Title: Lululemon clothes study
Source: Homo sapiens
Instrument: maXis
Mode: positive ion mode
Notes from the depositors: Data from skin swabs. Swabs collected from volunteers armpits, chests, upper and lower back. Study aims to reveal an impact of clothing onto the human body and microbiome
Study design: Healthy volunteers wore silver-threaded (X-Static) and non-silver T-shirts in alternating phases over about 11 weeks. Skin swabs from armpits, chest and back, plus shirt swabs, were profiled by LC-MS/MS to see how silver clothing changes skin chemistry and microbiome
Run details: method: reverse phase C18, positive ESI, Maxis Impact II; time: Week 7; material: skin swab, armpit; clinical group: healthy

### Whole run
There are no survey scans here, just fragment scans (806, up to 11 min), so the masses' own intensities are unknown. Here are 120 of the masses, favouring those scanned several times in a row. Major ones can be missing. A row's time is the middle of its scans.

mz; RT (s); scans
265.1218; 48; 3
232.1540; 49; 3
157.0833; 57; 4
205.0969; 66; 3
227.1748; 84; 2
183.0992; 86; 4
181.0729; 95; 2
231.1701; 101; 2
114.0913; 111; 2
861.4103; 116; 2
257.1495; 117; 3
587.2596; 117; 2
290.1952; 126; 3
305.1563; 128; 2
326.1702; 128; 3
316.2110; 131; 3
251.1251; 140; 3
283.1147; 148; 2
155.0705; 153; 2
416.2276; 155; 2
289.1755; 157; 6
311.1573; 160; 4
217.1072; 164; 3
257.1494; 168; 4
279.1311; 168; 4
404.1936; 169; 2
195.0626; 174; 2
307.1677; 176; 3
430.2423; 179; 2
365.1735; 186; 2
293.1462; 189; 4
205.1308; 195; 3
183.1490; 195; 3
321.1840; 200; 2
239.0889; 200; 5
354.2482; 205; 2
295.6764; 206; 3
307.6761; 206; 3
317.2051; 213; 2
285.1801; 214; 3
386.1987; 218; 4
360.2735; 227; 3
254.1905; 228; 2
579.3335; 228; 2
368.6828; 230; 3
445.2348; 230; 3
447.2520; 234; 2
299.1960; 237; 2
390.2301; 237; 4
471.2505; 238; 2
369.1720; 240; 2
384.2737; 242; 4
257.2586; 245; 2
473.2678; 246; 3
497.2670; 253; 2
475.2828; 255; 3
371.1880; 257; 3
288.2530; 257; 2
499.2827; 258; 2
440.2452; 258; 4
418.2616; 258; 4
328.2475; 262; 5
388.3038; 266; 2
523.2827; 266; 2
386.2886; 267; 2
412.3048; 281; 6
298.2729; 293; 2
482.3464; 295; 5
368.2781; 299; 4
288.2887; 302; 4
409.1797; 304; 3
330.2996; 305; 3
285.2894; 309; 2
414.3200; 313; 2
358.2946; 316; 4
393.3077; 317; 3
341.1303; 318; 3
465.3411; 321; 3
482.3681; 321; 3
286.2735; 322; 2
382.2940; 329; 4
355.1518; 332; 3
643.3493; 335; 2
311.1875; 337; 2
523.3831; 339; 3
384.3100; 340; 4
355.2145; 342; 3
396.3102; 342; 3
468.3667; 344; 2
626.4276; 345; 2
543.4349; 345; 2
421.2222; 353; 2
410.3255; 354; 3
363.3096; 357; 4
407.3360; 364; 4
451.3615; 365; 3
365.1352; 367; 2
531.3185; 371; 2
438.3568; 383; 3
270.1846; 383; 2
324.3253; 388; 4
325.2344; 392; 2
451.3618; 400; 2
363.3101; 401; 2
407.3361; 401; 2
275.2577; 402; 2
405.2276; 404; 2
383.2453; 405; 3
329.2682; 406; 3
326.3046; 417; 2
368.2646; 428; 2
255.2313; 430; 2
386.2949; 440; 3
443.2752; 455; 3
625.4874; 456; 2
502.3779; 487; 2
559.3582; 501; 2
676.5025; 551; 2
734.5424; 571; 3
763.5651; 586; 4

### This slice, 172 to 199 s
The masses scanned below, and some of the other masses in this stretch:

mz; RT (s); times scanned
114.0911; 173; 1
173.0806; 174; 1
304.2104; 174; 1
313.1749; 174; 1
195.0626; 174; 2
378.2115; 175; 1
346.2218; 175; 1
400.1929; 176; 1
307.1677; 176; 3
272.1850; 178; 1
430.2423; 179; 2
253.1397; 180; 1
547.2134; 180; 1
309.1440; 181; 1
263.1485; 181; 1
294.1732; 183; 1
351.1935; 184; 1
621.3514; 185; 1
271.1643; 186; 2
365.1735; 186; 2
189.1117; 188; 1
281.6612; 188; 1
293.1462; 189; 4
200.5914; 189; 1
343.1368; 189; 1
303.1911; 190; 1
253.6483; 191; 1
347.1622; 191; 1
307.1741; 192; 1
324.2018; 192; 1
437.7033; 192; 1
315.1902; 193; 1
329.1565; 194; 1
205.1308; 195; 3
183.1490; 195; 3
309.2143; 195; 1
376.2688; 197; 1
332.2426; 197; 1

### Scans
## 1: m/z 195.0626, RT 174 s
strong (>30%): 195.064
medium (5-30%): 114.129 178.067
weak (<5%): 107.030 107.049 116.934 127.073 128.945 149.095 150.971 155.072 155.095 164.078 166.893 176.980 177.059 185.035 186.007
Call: Ion formula C8H12NaO4+; adduct and structure open. Another ion of the same compound would help confirm this.

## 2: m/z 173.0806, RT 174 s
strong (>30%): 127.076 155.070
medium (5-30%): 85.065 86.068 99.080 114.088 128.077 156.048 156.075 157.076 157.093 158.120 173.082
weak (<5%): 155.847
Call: Ion C8H13O4+, likely [M+H]+ of C8H12O4; structure open. This scan alone may not settle the call. Confidence 0.85.
Peak formulas, by exact mass:
  85.065: C5H9O+ (loss of C3H4O3)
  99.080: C6H11O+ (loss of C2H2O3)
  127.076: C7H11O2+ (loss of CH2O2)
  155.070: C8H11O3+ (loss of H2O)
  173.082: C8H13O4+ (precursor)
Ranked candidates for C8H12O4 [M+H]+:
  1,2-Cyclohexanedicarboxylic acid, O=C(O)C1CCCCC1C(=O)O: 12%
  1,4-Cyclohexanedicarboxylic acid, O=C(O)C1CCC(C(=O)O)CC1: 6%
  none of these: 82%

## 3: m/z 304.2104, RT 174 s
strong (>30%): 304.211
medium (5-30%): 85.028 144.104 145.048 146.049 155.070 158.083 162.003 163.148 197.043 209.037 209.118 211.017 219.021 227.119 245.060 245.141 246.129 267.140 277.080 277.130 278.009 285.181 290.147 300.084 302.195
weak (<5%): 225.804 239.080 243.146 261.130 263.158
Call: Lipid: CAR 8:0;O (C15H29NO5, [M+H]+). Only the carbons, unsaturation and extra oxygens of the chain are known.
Peak formulas, by exact mass:
  85.028: C4H5O2+
  144.104: C7H14NO2+ (loss of C8H16O3)
  145.048: C6H9O4+ (loss of C9H21NO)
  155.070: C8H11O3+
  158.083: C7H12NO3+ (loss of C8H18O2)
  163.148: C12H19+
  209.118: C12H17O3+
  245.141: C12H21O5+ (loss of C3H9N)
  304.211: C15H30NO5+ (precursor)

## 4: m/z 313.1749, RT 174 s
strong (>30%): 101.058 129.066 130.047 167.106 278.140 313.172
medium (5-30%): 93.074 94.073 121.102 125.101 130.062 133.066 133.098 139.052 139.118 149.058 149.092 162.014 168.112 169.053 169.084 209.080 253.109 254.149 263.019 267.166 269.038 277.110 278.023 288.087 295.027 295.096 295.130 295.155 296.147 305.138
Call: Ion formula probably C15H25N2O5+. Confidence 0.89.
Peak formulas, by exact mass:
  101.058: C5H9O2+
  121.102: C9H13+ (loss of C6H12N2O5)
  129.066: C5H9N2O2+ (loss of C10H16O3)
  133.066: C9H9O+ (loss of C6H16N2O4)
  133.098: C5H13N2O2+ (loss of C10H12O3)
  139.052: C6H7N2O2+ (loss of C9H18O3)
  149.058: C9H9O2+ (loss of C6H16N2O3)
  149.092: C5H13N2O3+ (loss of C10H12O2)
  167.106: C10H15O2+ (loss of C5H10N2O3)
  169.084: C9H13O3+ (loss of C6H12N2O2)
  209.080: C11H13O4+ (loss of C4H12N2O)
  253.109: C13H17O5+ (loss of C2H8N2)
  278.140: C15H20NO4+ (loss of H2O + NH3)
  296.147: C15H22NO5+ (loss of NH3)

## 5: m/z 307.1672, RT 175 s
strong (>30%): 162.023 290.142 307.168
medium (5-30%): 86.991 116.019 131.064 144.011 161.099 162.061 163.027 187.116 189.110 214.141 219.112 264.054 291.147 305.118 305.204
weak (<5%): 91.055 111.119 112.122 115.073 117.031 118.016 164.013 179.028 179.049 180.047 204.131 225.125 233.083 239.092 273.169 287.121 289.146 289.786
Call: Ion formula probably C13H27N2O4S+. This scan alone may not settle the call. Confidence 0.70.
Peak formulas, by exact mass:
  86.991: C3H3OS+
  91.055: C7H7+
  131.064: C5H11N2S+ (loss of C8H16O4)
  144.011: C5H6NO2S+
  161.099: C8H17OS+ (loss of C5H10N2O3)
  162.023: C5H8NO3S+ (loss of C8H19NO)
  179.049: C5H11N2O3S+ (loss of C8H16O)
  187.116: C10H19OS+ (loss of C3H8N2O3)
  189.110: C9H17O4+ (loss of C4H10N2S)
  290.142: C13H24NO4S+ (loss of NH3)
  307.168: C13H27N2O4S+ (precursor)

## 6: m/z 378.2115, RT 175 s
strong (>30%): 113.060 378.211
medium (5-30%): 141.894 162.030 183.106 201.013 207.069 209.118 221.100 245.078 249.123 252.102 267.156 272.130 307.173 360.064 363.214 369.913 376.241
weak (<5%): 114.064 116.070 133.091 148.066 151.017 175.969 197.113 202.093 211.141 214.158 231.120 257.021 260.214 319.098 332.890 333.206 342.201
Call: Small ions: 116.070 C5H10NO2+.

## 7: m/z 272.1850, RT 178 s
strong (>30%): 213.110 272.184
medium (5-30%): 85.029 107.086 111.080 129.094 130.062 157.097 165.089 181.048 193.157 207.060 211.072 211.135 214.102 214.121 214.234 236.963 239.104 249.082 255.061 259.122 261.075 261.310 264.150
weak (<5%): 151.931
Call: Ion formula probably C14H26NO4+. This scan alone may not settle the call.

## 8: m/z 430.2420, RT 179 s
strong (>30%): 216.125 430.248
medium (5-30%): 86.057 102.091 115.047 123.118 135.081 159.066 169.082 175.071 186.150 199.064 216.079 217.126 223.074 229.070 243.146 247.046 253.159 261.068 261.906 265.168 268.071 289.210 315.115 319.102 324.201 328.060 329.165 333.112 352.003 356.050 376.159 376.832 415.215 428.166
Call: Likely COC(=O)CCC(=O)OCCN1C(C)(C)CC(OC(=O)CCC(=O)OC)CC1(C)C (C21H35NO8, [M+H]+). This scan alone may not settle the call. Confidence 0.73.
Peak formulas, by exact mass:
  102.091: C5H12NO+
  123.118: C9H15+
  135.081: C9H11O+
  159.066: C7H11O4+ from *CCOC(=O)CCC(=O)OC
  186.150: C10H20NO2+
  216.125: C10H18NO4+
  223.074: C15H11O2+
  229.070: C10H13O6+
  247.046: C9H11O8+ (loss of C12H25N)
  253.159: C18H21O+
  324.201: C14H30NO7+ (loss of C7H6O)
  430.248: C21H36NO8+ (precursor)
Ranked candidates for C21H35NO8 [M+H]+:
  COC(=O)CCC(=O)OCCN1C(C)(C)CC(OC(=O)CCC(=O)OC)CC1(C)C: 73%
  none of these: 27%

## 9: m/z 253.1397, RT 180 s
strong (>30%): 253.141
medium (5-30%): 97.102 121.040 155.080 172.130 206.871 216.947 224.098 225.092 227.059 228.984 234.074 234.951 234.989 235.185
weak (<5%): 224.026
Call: Ion formula probably C12H22NaO4+. This scan alone may not settle the call.

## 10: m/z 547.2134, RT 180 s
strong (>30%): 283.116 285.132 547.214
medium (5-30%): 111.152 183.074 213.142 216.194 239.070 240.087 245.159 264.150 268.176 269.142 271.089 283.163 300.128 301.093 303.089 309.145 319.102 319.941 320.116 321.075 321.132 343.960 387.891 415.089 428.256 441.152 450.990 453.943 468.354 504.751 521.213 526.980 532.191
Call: Ion formula C26H36NaO11+; adduct and structure open. Another ion of the same compound would help confirm this.

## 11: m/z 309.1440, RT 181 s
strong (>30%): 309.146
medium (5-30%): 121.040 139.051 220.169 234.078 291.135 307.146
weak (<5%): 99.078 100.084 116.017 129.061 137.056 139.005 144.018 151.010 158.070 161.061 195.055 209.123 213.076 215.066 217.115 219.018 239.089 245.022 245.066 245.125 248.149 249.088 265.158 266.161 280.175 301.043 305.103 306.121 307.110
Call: Ion formula probably C15H21N2O5+. This scan alone may not settle the call.

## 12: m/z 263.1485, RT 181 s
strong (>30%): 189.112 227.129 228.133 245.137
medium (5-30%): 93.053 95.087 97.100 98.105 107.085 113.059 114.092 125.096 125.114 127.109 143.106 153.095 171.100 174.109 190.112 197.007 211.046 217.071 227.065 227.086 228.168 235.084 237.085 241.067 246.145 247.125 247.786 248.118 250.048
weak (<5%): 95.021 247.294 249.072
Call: Ion C12H23O6+, likely [M+H]+ of C12H22O6; structure open. Confidence 0.72.
Peak formulas, by exact mass:
  93.053: C3H9O3+ (loss of C9H14O3)
  95.087: C7H11+ (loss of C5H12O6)
  97.100: C7H13+ (loss of C5H10O6)
  107.085: C8H11+
  113.059: C6H9O2+ (loss of C6H14O4)
  125.096: C8H13O+ (loss of C4H10O5)
  143.106: C8H15O2+ (loss of C4H8O4)
  171.100: C9H15O3+ (loss of C3H8O3)
  189.112: C9H17O4+ (loss of C3H6O2)
  227.129: C12H19O4+ (loss of 2 H2O)
  245.137: C12H21O5+ (loss of H2O)

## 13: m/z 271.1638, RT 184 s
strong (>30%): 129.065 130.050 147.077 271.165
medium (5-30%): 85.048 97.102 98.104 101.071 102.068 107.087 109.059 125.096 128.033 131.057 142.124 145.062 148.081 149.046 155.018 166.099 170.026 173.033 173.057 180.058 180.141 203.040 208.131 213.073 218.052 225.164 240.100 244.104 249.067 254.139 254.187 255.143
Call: Ion formula C13H23N2O4+; adduct and structure open. Confidence 0.96.
Peak formulas, by exact mass:
  97.102: C7H13+ (loss of C6H10N2O4)
  101.071: C4H9N2O+ (loss of C9H14O3)
  107.087: C8H11+ (loss of C5H12N2O4)
  125.096: C8H13O+ (loss of C5H10N2O3)
  128.033: C5H6NO3+ (loss of C8H17NO)
  129.065: C5H9N2O2+ (loss of C8H14O2)
  130.050: C5H8NO3+ (loss of C8H15NO)
  142.124: C8H16NO+ (loss of C5H7NO3)
  145.062: C5H9N2O3+ (loss of C8H14O)
  147.077: C5H11N2O3+ (loss of C8H12O)
  173.057: C6H9N2O4+ (loss of C7H14)
  208.131: C12H18NO2+ (loss of CH5NO2)
  254.139: C13H20NO4+ (loss of NH3)
  271.165: C13H23N2O4+ (precursor)

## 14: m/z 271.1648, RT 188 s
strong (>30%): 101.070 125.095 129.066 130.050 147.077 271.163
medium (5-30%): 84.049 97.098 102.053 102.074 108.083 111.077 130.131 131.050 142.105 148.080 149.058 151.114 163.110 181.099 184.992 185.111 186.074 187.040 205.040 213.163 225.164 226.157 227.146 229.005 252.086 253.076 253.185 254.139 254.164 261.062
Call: Ion formula C13H23N2O4+; adduct and structure open. Confidence 0.99.
Peak formulas, by exact mass:
  101.070: C4H9N2O+ (loss of C9H14O3)
  125.095: C8H13O+ (loss of C5H10N2O3)
  129.066: C5H9N2O2+ (loss of C8H14O2)
  130.050: C5H8NO3+ (loss of C8H15NO)
  147.077: C5H11N2O3+ (loss of C8H12O)
  149.058: C9H9O2+
  163.110: C6H15N2O3+ (loss of C7H8O)
  181.099: C9H13N2O2+ (loss of C4H10O2)
  186.074: C8H12NO4+ (loss of C5H11N)
  254.139: C13H20NO4+ (loss of NH3)
  271.163: C13H23N2O4+ (precursor)

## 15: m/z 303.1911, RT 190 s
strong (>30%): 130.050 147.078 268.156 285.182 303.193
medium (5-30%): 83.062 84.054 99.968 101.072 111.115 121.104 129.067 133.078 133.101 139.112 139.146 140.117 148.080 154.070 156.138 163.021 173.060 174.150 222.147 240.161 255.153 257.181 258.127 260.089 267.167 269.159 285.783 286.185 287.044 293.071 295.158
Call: Ion C14H27N2O5+, likely [M+H]+ of C14H26N2O5; structure open. Confidence 0.95.
Peak formulas, by exact mass:
  101.072: C4H9N2O+
  129.067: C5H9N2O2+ (loss of C9H18O3)
  130.050: C5H8NO3+ (loss of C9H19NO2)
  133.078: C8H9N2+
  133.101: C10H13+
  139.112: C9H15O+ (loss of C5H12N2O4)
  147.078: C5H11N2O3+ (loss of C9H16O2)
  154.070: C4H12NO5+ (loss of C10H15N)
  156.138: C9H18NO+ (loss of C5H9NO4)
  174.150: C9H20NO2+ (loss of C5H7NO3)
  240.161: C13H22NO3+ (loss of CH5NO2)
  268.156: C14H22NO4+ (loss of H2O + NH3)
  285.182: C14H25N2O4+ (loss of H2O)
  303.193: C14H27N2O5+ (precursor)

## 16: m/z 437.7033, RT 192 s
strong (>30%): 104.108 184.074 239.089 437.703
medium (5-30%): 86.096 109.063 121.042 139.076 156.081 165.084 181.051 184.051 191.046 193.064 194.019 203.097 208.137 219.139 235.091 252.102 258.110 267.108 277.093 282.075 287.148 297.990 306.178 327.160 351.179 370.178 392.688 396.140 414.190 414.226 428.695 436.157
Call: Small ions: 104.108 C5H14NO+, 86.096 C5H12N+. Often a marker: 104.108 (choline); isomers are possible.

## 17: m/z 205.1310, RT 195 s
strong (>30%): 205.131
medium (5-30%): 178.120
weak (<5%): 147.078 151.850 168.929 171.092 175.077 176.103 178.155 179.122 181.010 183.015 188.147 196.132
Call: Ion C10H18N2NaO+, likely [M+Na]+ of C10H18N2O; structure open. Another ion of the same compound would help confirm this. Confidence 0.92.
Peak formulas, by exact mass:
  147.078: C8H12NaO+ (loss of C2H6N2)
  176.103: C9H15NNaO+ (loss of CH3N)
  178.120: C9H17NNaO+ (loss of HCN)
  205.131: C10H18N2NaO+ (precursor)

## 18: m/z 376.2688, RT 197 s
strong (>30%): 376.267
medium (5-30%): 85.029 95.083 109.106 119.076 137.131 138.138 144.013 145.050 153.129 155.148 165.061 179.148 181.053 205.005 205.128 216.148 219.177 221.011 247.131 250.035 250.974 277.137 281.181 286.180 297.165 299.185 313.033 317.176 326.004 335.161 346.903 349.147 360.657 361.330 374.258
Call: acylcarnitine; CAR 12:0;O2; C19H37NO6; [M+H]+. Only the carbons, unsaturation and extra oxygens of the chain are known.
Peak formulas, by exact mass:
  85.029: C4H5O2+
  137.131: C10H17+
  145.050: C6H9O4+
  153.129: C10H17O+
  299.185: C16H27O5+
  376.267: C19H38NO6+ (precursor)

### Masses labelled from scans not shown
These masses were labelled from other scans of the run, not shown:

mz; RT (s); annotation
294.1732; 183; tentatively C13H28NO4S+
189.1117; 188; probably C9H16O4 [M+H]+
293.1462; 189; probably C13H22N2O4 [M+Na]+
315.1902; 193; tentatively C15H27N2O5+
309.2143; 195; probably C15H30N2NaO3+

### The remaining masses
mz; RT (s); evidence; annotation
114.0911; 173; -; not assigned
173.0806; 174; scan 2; probably C8H12O4 [M+H]+
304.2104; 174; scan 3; CAR 8:0;O, C15H29NO5 [M+H]+
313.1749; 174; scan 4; tentatively C15H25N2O5+
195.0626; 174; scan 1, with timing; probably [M+Na]+ of the molecule that gives 173.0806 (C8H12O4)
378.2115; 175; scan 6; not assigned
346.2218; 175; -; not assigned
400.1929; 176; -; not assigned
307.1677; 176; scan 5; tentatively C13H27N2O4S+
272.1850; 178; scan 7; tentatively C14H26NO4+
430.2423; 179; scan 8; likely COC(=O)CCC(=O)OCCN1C(C)(C)CC(OC(=O)CCC(=O)OC)CC1(C)C, C21H35NO8 [M+H]+, usually a lab contaminant
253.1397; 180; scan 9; tentatively C12H22NaO4+
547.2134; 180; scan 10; probably C26H36NaO11+
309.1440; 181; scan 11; tentatively C15H21N2O5+
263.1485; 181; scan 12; probably C12H22O6 [M+H]+
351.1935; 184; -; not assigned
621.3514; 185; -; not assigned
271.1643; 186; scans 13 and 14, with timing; probably [M+H]+ of the molecule that gives 293.1462 (C13H22N2O4)
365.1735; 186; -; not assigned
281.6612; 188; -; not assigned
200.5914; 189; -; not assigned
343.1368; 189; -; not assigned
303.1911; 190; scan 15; probably C14H26N2O5 [M+H]+
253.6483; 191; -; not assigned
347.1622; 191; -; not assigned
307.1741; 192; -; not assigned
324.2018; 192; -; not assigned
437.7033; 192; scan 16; not assigned
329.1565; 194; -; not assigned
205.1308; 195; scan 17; probably C10H18N2O [M+Na]+
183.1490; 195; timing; probably [M+H]+ of the molecule that gives 205.1308 (C10H18N2O)
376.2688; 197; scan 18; CAR 12:0;O2, C19H37NO6 [M+H]+
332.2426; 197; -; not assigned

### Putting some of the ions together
- At 174 s, 2 masses probably come from one molecule, C8H12O4: 173.0806 [M+H]+ and 195.0626 [M+Na]+.
- At 189 s, 2 masses probably come from one molecule, C13H22N2O4: 293.1462 [M+Na]+ and 271.1643 [M+H]+.
- At 195 s, 2 masses probably come from one molecule, C10H18N2O: 205.1308 [M+Na]+ and 183.1490 [M+H]+.